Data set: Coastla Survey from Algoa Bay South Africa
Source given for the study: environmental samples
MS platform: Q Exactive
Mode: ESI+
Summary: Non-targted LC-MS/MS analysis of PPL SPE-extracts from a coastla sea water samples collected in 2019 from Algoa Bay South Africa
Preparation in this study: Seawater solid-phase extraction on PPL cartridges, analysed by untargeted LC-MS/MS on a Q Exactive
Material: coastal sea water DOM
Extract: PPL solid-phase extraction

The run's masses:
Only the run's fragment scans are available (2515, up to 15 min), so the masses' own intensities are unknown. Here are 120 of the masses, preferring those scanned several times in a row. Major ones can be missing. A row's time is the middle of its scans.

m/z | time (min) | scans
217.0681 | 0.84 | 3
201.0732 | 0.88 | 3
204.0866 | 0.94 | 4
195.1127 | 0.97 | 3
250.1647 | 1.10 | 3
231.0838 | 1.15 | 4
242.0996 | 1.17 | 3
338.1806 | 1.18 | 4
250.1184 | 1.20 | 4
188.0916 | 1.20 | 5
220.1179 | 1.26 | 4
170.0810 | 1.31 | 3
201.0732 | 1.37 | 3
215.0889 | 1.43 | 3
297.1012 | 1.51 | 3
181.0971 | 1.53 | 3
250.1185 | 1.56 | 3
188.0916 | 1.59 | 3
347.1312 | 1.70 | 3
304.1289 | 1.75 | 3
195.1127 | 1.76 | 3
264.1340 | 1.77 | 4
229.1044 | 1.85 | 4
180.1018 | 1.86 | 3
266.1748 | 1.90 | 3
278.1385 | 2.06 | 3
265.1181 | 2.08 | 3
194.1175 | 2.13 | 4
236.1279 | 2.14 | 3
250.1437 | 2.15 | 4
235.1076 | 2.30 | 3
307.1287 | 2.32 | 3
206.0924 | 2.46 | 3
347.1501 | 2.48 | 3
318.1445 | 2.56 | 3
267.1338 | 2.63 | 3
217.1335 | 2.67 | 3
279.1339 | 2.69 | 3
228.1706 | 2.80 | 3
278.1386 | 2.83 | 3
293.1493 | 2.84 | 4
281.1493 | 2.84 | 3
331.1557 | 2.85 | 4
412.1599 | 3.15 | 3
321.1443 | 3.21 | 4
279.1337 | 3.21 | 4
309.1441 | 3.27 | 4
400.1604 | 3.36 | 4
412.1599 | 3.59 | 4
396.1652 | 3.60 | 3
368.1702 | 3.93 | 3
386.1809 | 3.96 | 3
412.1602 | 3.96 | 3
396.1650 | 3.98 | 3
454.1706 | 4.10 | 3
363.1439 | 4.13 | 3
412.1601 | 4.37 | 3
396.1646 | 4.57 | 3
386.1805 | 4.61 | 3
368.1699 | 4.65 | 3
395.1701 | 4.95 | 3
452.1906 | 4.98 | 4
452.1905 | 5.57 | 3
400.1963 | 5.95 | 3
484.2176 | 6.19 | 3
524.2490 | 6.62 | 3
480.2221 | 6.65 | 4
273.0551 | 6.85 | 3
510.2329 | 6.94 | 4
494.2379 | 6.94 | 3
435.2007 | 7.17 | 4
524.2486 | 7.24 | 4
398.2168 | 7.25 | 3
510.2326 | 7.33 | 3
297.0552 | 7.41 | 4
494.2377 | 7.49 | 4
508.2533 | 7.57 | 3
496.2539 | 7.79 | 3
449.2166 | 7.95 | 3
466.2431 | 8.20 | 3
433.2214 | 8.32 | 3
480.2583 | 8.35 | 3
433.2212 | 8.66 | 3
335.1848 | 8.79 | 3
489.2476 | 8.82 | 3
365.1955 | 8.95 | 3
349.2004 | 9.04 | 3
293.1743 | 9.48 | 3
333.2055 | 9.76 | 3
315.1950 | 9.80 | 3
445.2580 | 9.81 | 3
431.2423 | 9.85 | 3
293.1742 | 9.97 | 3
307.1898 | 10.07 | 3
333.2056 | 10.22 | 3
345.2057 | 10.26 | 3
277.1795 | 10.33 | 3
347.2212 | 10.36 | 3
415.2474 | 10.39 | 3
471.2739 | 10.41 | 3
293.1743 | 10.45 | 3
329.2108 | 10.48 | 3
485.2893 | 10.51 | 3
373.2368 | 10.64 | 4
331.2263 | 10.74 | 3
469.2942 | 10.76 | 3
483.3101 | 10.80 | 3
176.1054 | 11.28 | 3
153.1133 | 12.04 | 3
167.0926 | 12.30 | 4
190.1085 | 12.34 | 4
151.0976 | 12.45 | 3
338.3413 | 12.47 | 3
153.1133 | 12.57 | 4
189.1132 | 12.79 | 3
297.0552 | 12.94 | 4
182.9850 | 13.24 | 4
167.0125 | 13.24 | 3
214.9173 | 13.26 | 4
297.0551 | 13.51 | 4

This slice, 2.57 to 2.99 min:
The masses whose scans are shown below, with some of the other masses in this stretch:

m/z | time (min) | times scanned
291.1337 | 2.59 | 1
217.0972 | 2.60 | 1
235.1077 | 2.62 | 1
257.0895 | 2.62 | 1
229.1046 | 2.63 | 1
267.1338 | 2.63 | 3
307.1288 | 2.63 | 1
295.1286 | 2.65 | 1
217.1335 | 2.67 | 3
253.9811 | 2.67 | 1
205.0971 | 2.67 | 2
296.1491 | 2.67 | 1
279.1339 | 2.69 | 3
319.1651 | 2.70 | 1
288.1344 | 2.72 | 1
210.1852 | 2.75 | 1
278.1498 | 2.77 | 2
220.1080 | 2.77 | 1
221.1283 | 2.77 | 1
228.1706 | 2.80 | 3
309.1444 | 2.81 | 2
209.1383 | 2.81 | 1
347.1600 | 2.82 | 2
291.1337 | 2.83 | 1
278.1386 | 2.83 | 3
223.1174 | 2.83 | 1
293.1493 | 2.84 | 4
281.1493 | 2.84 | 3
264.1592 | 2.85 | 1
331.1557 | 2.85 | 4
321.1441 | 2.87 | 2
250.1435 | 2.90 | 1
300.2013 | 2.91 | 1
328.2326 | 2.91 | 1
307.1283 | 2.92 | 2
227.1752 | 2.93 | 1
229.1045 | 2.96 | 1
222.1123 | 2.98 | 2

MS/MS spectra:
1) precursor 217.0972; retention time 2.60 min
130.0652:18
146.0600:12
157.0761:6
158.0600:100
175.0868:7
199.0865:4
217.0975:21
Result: Composition C12H13N2O2+; not identified further. (p = 1.00).
Peak assignments:
217.0975 C12H13N2O2+ precursor
199.0865 C12H11N2O+ (loss of H2O)
175.0868 C10H11N2O+ (loss of C2H2O)
158.0600 C10H8NO+ (loss of C2H5NO)
157.0761 C10H9N2+ (loss of C2H4O2)
146.0600 C9H8NO+ (loss of C3H5NO)
130.0652 C9H8N+ (loss of C3H5NO2)

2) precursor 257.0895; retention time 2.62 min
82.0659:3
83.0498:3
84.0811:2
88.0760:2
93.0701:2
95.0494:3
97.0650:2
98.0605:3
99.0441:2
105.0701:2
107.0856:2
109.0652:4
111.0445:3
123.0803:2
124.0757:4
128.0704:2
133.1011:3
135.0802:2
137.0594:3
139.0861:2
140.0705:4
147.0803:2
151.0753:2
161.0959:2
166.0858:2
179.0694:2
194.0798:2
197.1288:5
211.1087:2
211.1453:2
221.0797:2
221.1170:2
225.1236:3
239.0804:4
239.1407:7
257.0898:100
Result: C12H14N2NaO3+; most likely C12H14N2O3 as [M+Na]+. No structure assigned. Another ion of the same compound would help confirm this. (p = 0.78).
Peak assignments:
257.0898 C12H14N2NaO3+ precursor
239.0804 C12H12N2NaO2+ (loss of H2O)
166.0858 C9H12NO2+ (loss of C3H2NNaO)
151.0753 C9H11O2+ (loss of C3H3N2NaO)
147.0803 C10H11O+ (loss of C2H3N2NaO2)
140.0705 C7H10NO2+ (loss of C5H4NNaO)
139.0861 C7H11N2O+ (loss of C5H3NaO2)
137.0594 C8H9O2+ (loss of C4H5N2NaO)
128.0704 C6H10NO2+ (loss of C6H4NNaO)
124.0757 C7H10NO+ (loss of C5H4NNaO2)
111.0445 C6H7O2+ (loss of C6H7N2NaO)
109.0652 C7H9O+ (loss of C5H5N2NaO2)
107.0856 C8H11+ (loss of C4H3N2NaO3)
105.0701 C8H9+ (loss of C4H5N2NaO3)
99.0441 C5H7O2+ (loss of C7H7N2NaO)
98.0605 C5H8NO+ (loss of C7H6NNaO2)
97.0650 C6H9O+ (loss of C6H5N2NaO2)
95.0494 C6H7O+ (loss of C6H7N2NaO2)
93.0701 C7H9+ (loss of C5H5N2NaO3)
88.0760 C4H10NO+ (loss of C8H4NNaO2)
84.0811 C5H10N+ (loss of C7H4NNaO3)
83.0498 C5H7O+ (loss of C7H7N2NaO2)
82.0659 C5H8N+ (loss of C7H6NNaO3)

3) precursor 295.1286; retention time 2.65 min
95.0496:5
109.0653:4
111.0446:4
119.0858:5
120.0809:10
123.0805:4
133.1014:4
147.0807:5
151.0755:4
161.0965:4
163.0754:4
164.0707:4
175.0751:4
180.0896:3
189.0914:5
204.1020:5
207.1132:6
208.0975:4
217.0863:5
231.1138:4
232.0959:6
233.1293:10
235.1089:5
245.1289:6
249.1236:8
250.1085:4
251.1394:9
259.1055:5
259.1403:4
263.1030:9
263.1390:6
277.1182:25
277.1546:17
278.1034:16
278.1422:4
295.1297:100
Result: Composition C14H19N2O5+; not identified further. (p = 0.99).
Peak assignments:
295.1297 C14H19N2O5+ precursor
278.1034 C14H16NO5+ (loss of NH3)
277.1182 C14H17N2O4+ (loss of H2O)
263.1030 C13H15N2O4+ (loss of CH4O)
251.1394 C13H19N2O3+ (loss of CO2)
250.1085 C13H16NO4+ (loss of CH3NO)
249.1236 C13H17N2O3+ (loss of CH2O2)
235.1089 C12H15N2O3+ (loss of C2H4O2)
233.1293 C13H17N2O2+ (loss of CH2O3)
231.1138 C13H15N2O2+ (loss of CH2O2 + H2O)
217.0863 C13H13O3+ (loss of CH6N2O2)
208.0975 C11H14NO3+ (loss of C3H5NO2)
207.1132 C11H15N2O2+ (loss of C3H4O3)
204.1020 C12H14NO2+ (loss of C2H5NO3)
189.0914 C12H13O2+ (loss of C2H6N2O3)
180.0896 C9H12N2O2+•
175.0751 C11H11O2+ (loss of C3H8N2O3)
164.0707 C9H10NO2+ (loss of C5H9NO3)
163.0754 C10H11O2+ (loss of C4H8N2O3)
151.0755 C9H11O2+ (loss of C5H8N2O3)
147.0807 C10H11O+ (loss of C4H8N2O4)
120.0809 C8H10N+ (loss of C6H9NO5)
119.0858 C9H11+ (loss of C5H8N2O5)
111.0446 C6H7O2+ (loss of C8H12N2O3)
109.0653 C7H9O+ (loss of C7H10N2O4)
95.0496 C6H7O+

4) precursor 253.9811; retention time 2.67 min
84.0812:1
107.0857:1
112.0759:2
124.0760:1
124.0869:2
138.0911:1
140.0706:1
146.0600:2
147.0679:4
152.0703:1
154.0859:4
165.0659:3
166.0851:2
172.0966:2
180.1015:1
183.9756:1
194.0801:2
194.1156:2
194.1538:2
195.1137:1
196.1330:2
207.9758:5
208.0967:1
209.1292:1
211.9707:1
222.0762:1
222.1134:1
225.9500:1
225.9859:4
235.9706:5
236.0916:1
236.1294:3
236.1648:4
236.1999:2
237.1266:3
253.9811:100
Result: C10H9BrNO2+; most likely C10H8BrNO2 as [M+H]+. No structure assigned.

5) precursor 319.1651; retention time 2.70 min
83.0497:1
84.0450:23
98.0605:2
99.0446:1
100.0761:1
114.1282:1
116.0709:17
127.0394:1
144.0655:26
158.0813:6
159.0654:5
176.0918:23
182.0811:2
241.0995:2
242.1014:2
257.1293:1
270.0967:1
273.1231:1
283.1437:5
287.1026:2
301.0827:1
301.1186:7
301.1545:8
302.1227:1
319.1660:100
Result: Ion formula probably C17H23N2O4+. (p = 0.59).
Peak assignments:
319.1660 C17H23N2O4+ precursor
301.1545 C17H21N2O3+ (loss of H2O)
283.1437 C17H19N2O2+ (loss of 2 H2O)
273.1231 C15H17N2O3+ (loss of C2H6O)
257.1293 C15H17N2O2+ (loss of C2H6O2)
182.0811 C9H12NO3+ (loss of C8H11NO)
176.0918 C7H14NO4+ (loss of C10H9N)
159.0654 C7H11O4+ (loss of C10H12N2)
158.0813 C7H12NO3+ (loss of C10H11NO)
144.0655 C6H10NO3+ (loss of C11H13NO)
127.0394 C6H7O3+ (loss of C11H16N2O)
116.0709 C5H10NO2+
114.1282 C7H16N+
100.0761 C5H10NO+
99.0446 C5H7O2+
98.0605 C5H8NO+
84.0450 C4H6NO+
83.0497 C5H7O+

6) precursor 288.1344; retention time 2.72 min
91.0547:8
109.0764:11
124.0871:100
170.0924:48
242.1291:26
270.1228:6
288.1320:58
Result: Level 3: related to the [M+H]+ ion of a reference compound, O=C(Cc1ccccc1)NC(Cc1cnc[nH]1)C(=O)O, with +CH2 (+14.0157 Da). Ion C15H18N3O3+, neutral C15H17N3O3. Reads as one more CH2 (methylated form or homolog). The formula is firmer than the structure.
Peak assignments:
288.1320 C15H18N3O3+ precursor
242.1291 C14H16N3O+ (loss of CH2O2)
170.0924 C7H12N3O2+ (loss of C8H6O)
124.0871 C6H10N3+ (loss of C9H8O3)
109.0764 C6H9N2+ (loss of C9H9NO3)
91.0547 C7H7+ (loss of C8H11N3O3)

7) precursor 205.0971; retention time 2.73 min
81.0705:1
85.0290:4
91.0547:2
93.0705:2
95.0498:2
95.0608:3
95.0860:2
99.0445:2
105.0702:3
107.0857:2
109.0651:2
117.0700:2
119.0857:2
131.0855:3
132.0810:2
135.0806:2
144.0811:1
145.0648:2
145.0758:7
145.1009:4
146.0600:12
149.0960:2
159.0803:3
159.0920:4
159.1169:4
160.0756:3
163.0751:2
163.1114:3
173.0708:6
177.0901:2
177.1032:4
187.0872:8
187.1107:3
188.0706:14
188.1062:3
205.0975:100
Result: C11H13N2O2+; most likely C11H12N2O2 as [M+H]+. No structure assigned. (p = 0.84).
Ranked candidates for C11H12N2O2 [M+H]+:
Tryptophan, NC(Cc1c[nH]c2ccccc12)C(=O)O (34%)
not listed (66%)
Peak assignments:
205.0975 C11H13N2O2+ precursor
188.0706 C11H10NO2+ (loss of NH3)
187.0872 C11H11N2O+ (loss of H2O)
177.1032 C10H13N2O+ (loss of CO)
173.0708 C10H9N2O+ (loss of CH4O)
163.0751 C10H11O2+ (loss of CH2N2)
160.0756 C10H10NO+ (loss of CH3NO)
159.0920 C10H11N2+ (loss of CH2O2)
146.0600 C9H8NO+ (loss of C2H5NO)
145.0758 C9H9N2+ (loss of C2H4O2)
145.0648 C10H9O+ (loss of CH4N2O)
144.0811 C10H10N+ (loss of CH3NO2)
132.0810 C9H10N+ (loss of C2H3NO2)
131.0855 C10H11+ (loss of CH2N2O2)
119.0857 C9H11+ (loss of C2H2N2O2)
117.0700 C9H9+ (loss of C2H4N2O2)
109.0651 C7H9O+ (loss of C4H4N2O)
107.0857 C8H11+ (loss of C3H2N2O2)
105.0702 C8H9+ (loss of C3H4N2O2)
99.0445 C5H7O2+ (loss of C6H6N2)
95.0860 C7H11+ (loss of C4H2N2O2)
95.0608 C5H7N2+ (loss of C6H6O2)
95.0498 C6H7O+ (loss of C5H6N2O)
93.0705 C7H9+ (loss of C4H4N2O2)
91.0547 C7H7+ (loss of C4H6N2O2)
85.0290 C4H5O2+ (loss of C7H8N2)
81.0705 C6H9+ (loss of C5H4N2O2)

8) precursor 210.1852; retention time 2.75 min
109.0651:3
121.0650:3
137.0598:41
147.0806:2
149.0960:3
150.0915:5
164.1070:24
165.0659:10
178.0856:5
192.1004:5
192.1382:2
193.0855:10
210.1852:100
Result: Low-mass fragments fit 109.0651 C7H9O+.

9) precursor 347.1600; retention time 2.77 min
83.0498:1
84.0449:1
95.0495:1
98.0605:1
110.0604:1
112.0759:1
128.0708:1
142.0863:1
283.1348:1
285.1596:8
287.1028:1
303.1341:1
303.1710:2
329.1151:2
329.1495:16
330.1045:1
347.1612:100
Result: C18H23N2O5+; most likely C18H22N2O5 as [M+H]+. No structure assigned. (p = 0.79).
Peak assignments:
347.1612 C18H23N2O5+ precursor
329.1495 C18H21N2O4+ (loss of H2O)
303.1710 C17H23N2O3+ (loss of CO2)
303.1341 C16H19N2O4+ (loss of C2H4O)
287.1028 C15H15N2O4+ (loss of C3H8O)
285.1596 C17H21N2O2+ (loss of CH2O3)
142.0863 C7H12NO2+
128.0708 C6H10NO2+
112.0759 C6H10NO+
110.0604 C6H8NO+
98.0605 C5H8NO+
95.0495 C6H7O+
84.0449 C4H6NO+
83.0498 C5H7O+

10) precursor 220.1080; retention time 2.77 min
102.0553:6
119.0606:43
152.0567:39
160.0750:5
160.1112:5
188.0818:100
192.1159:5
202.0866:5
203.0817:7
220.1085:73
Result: Ion formula probably C11H14N3O2+. (p = 0.75).
Peak assignments:
220.1085 C11H14N3O2+ precursor
203.0817 C11H11N2O2+ (loss of NH3)
188.0818 C10H10N3O+ (loss of CH4O)
119.0606 C7H7N2+ (loss of C4H7NO2)
102.0553 C4H8NO2+ (loss of C7H6N2)

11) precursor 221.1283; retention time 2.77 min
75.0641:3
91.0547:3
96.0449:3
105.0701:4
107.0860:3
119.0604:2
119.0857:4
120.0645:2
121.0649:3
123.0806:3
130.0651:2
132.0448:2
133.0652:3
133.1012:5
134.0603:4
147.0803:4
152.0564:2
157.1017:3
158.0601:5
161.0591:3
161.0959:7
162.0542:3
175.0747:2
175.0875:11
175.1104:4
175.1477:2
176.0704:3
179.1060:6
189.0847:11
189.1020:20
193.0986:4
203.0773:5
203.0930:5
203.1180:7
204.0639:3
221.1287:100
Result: Ion formula probably C12H17N2O2+. (p = 0.84).
Peak assignments:
221.1287 C12H17N2O2+ precursor
203.1180 C12H15N2O+ (loss of H2O)
189.1020 C11H13N2O+ (loss of CH4O)
176.0704 C10H10NO2+ (loss of C2H7N)
175.0875 C10H11N2O+ (loss of C2H6O)
161.0591 C10H9O2+ (loss of C2H8N2)
158.0601 C10H8NO+
147.0803 C10H11O+ (loss of C2H6N2O)
134.0603 C8H8NO+ (loss of C4H9NO)
133.0652 C9H9O+ (loss of C3H8N2O)
132.0448 C8H6NO+ (loss of C4H11NO)
130.0651 C9H8N+ (loss of C3H9NO2)
121.0649 C8H9O+ (loss of C4H8N2O)
119.0857 C9H11+ (loss of C3H6N2O2)
119.0604 C7H7N2+ (loss of C5H10O2)
107.0860 C8H11+ (loss of C4H6N2O2)
105.0701 C8H9+ (loss of C4H8N2O2)
96.0449 C5H6NO+ (loss of C7H11NO)
91.0547 C7H7+ (loss of C5H10N2O2)

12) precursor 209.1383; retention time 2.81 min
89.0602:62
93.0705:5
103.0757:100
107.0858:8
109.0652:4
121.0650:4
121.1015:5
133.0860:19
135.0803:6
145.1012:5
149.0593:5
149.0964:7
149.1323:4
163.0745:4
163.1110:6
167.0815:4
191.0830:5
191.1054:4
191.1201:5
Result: [M+H]+ of C9H20O5, probably COCCOCCOCCOCCO. (p = 0.78). Likely class: Organooxygen compounds.
Ranked candidates for C9H20O5 [M+H]+:
COCCOCCOCCOCCO (78%)
not listed (22%)
Peak assignments:
121.0650 C8H9O+
109.0652 C7H9O+
107.0858 C8H11+
103.0757 C5H11O2+ (piece *CCOCCOC)
93.0705 C7H9+
89.0602 C4H9O2+ (loss of C5H12O3)

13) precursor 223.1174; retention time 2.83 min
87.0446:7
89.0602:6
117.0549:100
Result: C9H19O6+; most likely C9H18O6 as [M+H]+. No structure assigned. (p = 0.99). Likely class: Carboxylic acids and derivatives.
Ranked candidates for C9H18O6 [M+H]+:
methyl 2-[2-[2-(2-hydroxyethoxy)ethoxy]ethoxy]acetate, COC(=O)COCCOCCOCCO (22%)
2-[2-(2-hydroxyethoxy)ethoxy]ethyl 2-methoxyacetate, COCC(=O)OCCOCCOCCO (12%)
not listed (66%)
Peak assignments:
117.0549 C5H9O3+ (loss of C4H10O3)
89.0602 C4H9O2+ (loss of C5H10O4)
87.0446 C4H7O2+ (loss of C5H12O4)

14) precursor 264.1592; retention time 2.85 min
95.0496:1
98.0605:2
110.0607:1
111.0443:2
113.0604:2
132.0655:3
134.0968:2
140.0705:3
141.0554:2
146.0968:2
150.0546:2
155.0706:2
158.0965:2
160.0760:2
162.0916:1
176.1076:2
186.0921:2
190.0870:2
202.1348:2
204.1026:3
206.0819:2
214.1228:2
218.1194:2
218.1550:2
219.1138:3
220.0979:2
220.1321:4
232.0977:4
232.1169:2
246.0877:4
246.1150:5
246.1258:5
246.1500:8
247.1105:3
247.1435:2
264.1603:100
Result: C15H22NO3+; most likely C15H21NO3 as [M+H]+. No structure assigned. (p = 0.79).
Peak assignments:
264.1603 C15H22NO3+ precursor
246.1500 C15H20NO2+ (loss of H2O)
246.1258 C15H18O3+•
220.0979 C12H14NO3+ (loss of C3H8)
218.1550 C14H20NO+ (loss of CH2O2)
214.1228 C14H16NO+
206.0819 C11H12NO3+ (loss of C4H10)
204.1026 C12H14NO2+ (loss of C3H8O)
202.1348 C14H18O+•
190.0870 C11H12NO2+ (loss of C4H10O)
186.0921 C12H12NO+
176.1076 C11H14NO+ (loss of C4H8O2)
162.0916 C10H12NO+ (loss of C5H10O2)
160.0760 C10H10NO+ (loss of C5H12O2)
158.0965 C11H12N+ (loss of C4H10O3)
155.0706 C8H11O3+ (loss of C7H11N)
150.0546 C8H8NO2+ (loss of C7H14O)
146.0968 C10H12N+ (loss of C5H10O3)
141.0554 C7H9O3+ (loss of C8H13N)
140.0705 C7H10NO2+ (loss of C8H12O)
134.0968 C9H12N+ (loss of C6H10O3)
132.0655 C5H10NO3+ (loss of C10H12)
113.0604 C6H9O2+ (loss of C9H13NO)
111.0443 C6H7O2+ (loss of C9H15NO)
110.0607 C6H8NO+ (loss of C9H14O2)
98.0605 C5H8NO+ (loss of C10H14O2)
95.0496 C6H7O+ (loss of C9H15NO2)

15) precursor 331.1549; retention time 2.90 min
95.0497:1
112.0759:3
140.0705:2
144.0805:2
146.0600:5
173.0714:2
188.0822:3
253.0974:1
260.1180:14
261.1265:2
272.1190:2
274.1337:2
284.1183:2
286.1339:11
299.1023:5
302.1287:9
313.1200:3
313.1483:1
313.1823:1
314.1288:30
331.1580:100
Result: Ion formula probably C20H19N4O+. (p = 0.66).
Peak assignments:
331.1580 C20H19N4O+ precursor
314.1288 C20H16N3O+ (loss of NH3)
302.1287 C19H16N3O+ (loss of CH3N)
286.1339 C19H16N3+ (loss of CH3NO)
284.1183 C19H14N3+ (loss of CH5NO)
274.1337 C18H16N3+ (loss of C2H3NO)
272.1190 C18H14N3+ (loss of C2H5NO)
260.1180 C17H14N3+ (loss of C3H5NO)
188.0822 C10H10N3O+ (loss of C10H9N)
173.0714 C10H9N2O+ (loss of C10H10N2)
146.0600 C9H8NO+ (loss of C11H11N3)
144.0805 C10H10N+ (loss of C10H9N3O)
112.0759 C6H10NO+
95.0497 C6H7O+

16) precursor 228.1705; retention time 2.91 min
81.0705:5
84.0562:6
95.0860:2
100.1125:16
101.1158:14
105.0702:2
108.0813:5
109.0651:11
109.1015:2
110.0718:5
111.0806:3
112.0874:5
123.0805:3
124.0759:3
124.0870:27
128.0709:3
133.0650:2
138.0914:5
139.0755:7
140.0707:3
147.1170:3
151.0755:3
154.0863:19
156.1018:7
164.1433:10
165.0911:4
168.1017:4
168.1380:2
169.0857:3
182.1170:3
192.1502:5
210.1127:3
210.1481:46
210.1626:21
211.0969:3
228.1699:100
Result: Ion formula probably C11H22N3O2+. This spectrum alone may not be enough to confirm it. (p = 0.76).
Peak assignments:
228.1699 C11H22N3O2+ precursor
192.1502 C11H18N3+ (loss of 2 H2O)
168.1380 C10H18NO+ (loss of CH4N2O)
168.1017 C9H14NO2+ (loss of C2H8N2)
156.1018 C8H14NO2+ (loss of C3H8N2)
154.0863 C8H12NO2+ (loss of C3H10N2)
140.0707 C7H10NO2+ (loss of C4H12N2)
139.0755 C8H11O2+ (loss of C3H11N3)
138.0914 C8H12NO+ (loss of C3H10N2O)
128.0709 C6H10NO2+ (loss of C5H12N2)
124.0870 C6H10N3+ (loss of C5H12O2)
124.0759 C7H10NO+ (loss of C4H12N2O)
112.0874 C5H10N3+ (loss of C6H12O2)
111.0806 C7H11O+ (loss of C4H11N3O)
110.0718 C5H8N3+ (loss of C6H14O2)
109.1015 C8H13+ (loss of C3H9N3O2)
109.0651 C7H9O+ (loss of C4H13N3O)
108.0813 C7H10N+ (loss of C4H12N2O2)
105.0702 C8H9+
100.1125 C6H14N+ (loss of C5H8N2O2)
95.0860 C7H11+ (loss of C4H11N3O2)
84.0562 C3H6N3+ (loss of C8H16O2)
81.0705 C6H9+ (loss of C5H13N3O2)

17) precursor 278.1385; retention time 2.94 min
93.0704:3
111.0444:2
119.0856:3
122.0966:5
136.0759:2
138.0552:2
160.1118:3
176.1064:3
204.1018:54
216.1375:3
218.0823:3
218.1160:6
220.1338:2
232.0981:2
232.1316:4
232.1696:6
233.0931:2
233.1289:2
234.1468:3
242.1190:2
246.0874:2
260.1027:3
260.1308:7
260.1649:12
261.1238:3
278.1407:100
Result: Composition C15H20NO4+; not identified further. (p = 0.99).
Peak assignments:
278.1407 C15H20NO4+ precursor
242.1190 C15H16NO2+ (loss of 2 H2O)
232.0981 C13H14NO3+ (loss of C2H6O)
220.1338 C13H18NO2+ (loss of C2H2O2)
218.0823 C12H12NO3+ (loss of C3H8O)
204.1018 C12H14NO2+ (loss of C3H6O2)
160.1118 C11H14N+ (loss of C4H6O4)
138.0552 C7H8NO2+ (loss of C8H12O2)
136.0759 C8H10NO+ (loss of C7H10O3)
122.0966 C8H12N+ (loss of C7H8O4)
119.0856 C9H11+ (loss of C6H9NO4)
111.0444 C6H7O2+ (loss of C9H13NO2)
93.0704 C7H9+ (loss of C8H11NO4)

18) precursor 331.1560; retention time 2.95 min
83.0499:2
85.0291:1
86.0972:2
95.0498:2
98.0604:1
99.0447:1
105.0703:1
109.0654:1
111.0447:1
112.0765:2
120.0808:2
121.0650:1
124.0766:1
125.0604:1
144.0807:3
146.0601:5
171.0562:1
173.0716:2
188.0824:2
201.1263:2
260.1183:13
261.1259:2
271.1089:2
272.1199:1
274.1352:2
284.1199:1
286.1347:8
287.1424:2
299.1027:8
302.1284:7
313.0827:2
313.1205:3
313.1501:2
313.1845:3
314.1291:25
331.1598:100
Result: Losses from the precursor: CH3NO to 286.1347. Candidate ion formulas, none certain: C20H19N4O+, score 0.66. Top candidate: [M+H]+ of C20H18N4O. Under C20H19N4O+: fragment formulas: 314.1291 C20H16N3O+, 302.1284 C19H16N3O+, 286.1347 C19H16N3+, 284.1199 C19H14N3+, 274.1352 C18H16N3+, 260.1183 C17H14N3+, 188.0824 C10H10N3O+, 173.0716 C10H9N2O+, 171.0562 C10H7N2O+, 146.0601 C9H8NO+, 144.0807 C10H10N+, 124.0766 C7H10NO+, 121.0650 C8H9O+, 120.0808 C8H10N+, 112.0765 C6H10NO+, 109.0654 C7H9O+, 105.0703 C8H9+, 98.0604 C5H8NO+, 95.0498 C6H7O+, 83.0499 C5H7O+.

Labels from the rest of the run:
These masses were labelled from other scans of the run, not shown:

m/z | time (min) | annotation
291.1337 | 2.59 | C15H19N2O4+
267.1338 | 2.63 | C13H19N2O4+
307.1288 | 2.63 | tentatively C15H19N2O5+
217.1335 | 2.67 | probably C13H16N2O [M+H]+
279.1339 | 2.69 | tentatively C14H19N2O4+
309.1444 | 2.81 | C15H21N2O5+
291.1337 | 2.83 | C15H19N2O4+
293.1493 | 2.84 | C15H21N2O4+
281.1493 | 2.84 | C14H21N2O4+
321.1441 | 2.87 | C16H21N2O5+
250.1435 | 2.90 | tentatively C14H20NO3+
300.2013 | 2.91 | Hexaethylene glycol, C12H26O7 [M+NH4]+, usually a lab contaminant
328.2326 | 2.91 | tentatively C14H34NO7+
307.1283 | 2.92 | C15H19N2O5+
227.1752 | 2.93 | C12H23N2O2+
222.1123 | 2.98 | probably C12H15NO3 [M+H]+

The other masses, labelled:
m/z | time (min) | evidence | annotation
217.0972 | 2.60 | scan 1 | C12H13N2O2+
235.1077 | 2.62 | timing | probably [M+H]+ of the molecule that gives 257.0895 (C12H14N2O3)
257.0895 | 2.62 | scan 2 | probably C12H14N2O3 [M+Na]+
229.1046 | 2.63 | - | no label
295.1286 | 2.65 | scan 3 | C14H19N2O5+
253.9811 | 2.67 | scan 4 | probably C10H8BrNO2 [M+H]+
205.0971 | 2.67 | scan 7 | probably C11H12N2O2 [M+H]+
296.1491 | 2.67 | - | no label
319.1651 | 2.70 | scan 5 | tentatively C17H23N2O4+
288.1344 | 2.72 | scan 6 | probably C15H17N3O3 [M+H]+
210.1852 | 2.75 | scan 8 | no label
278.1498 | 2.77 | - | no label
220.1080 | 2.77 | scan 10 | tentatively C11H14N3O2+
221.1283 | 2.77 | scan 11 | tentatively C12H17N2O2+
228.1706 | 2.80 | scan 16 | tentatively C11H22N3O2+
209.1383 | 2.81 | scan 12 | likely COCCOCCOCCOCCO, C9H20O5 [M+H]+, usually a lab contaminant
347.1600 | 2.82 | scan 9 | probably C18H22N2O5 [M+H]+
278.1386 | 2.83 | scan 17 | C15H20NO4+
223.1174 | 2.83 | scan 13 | probably C9H18O6 [M+H]+
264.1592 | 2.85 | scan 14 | probably C15H21NO3 [M+H]+
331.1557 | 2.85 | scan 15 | tentatively C20H19N4O+
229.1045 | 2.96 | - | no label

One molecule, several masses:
- At 2.62 min, 2 masses probably come from one molecule, C12H14N2O3: 257.0895 [M+Na]+ and 235.1077 [M+H]+.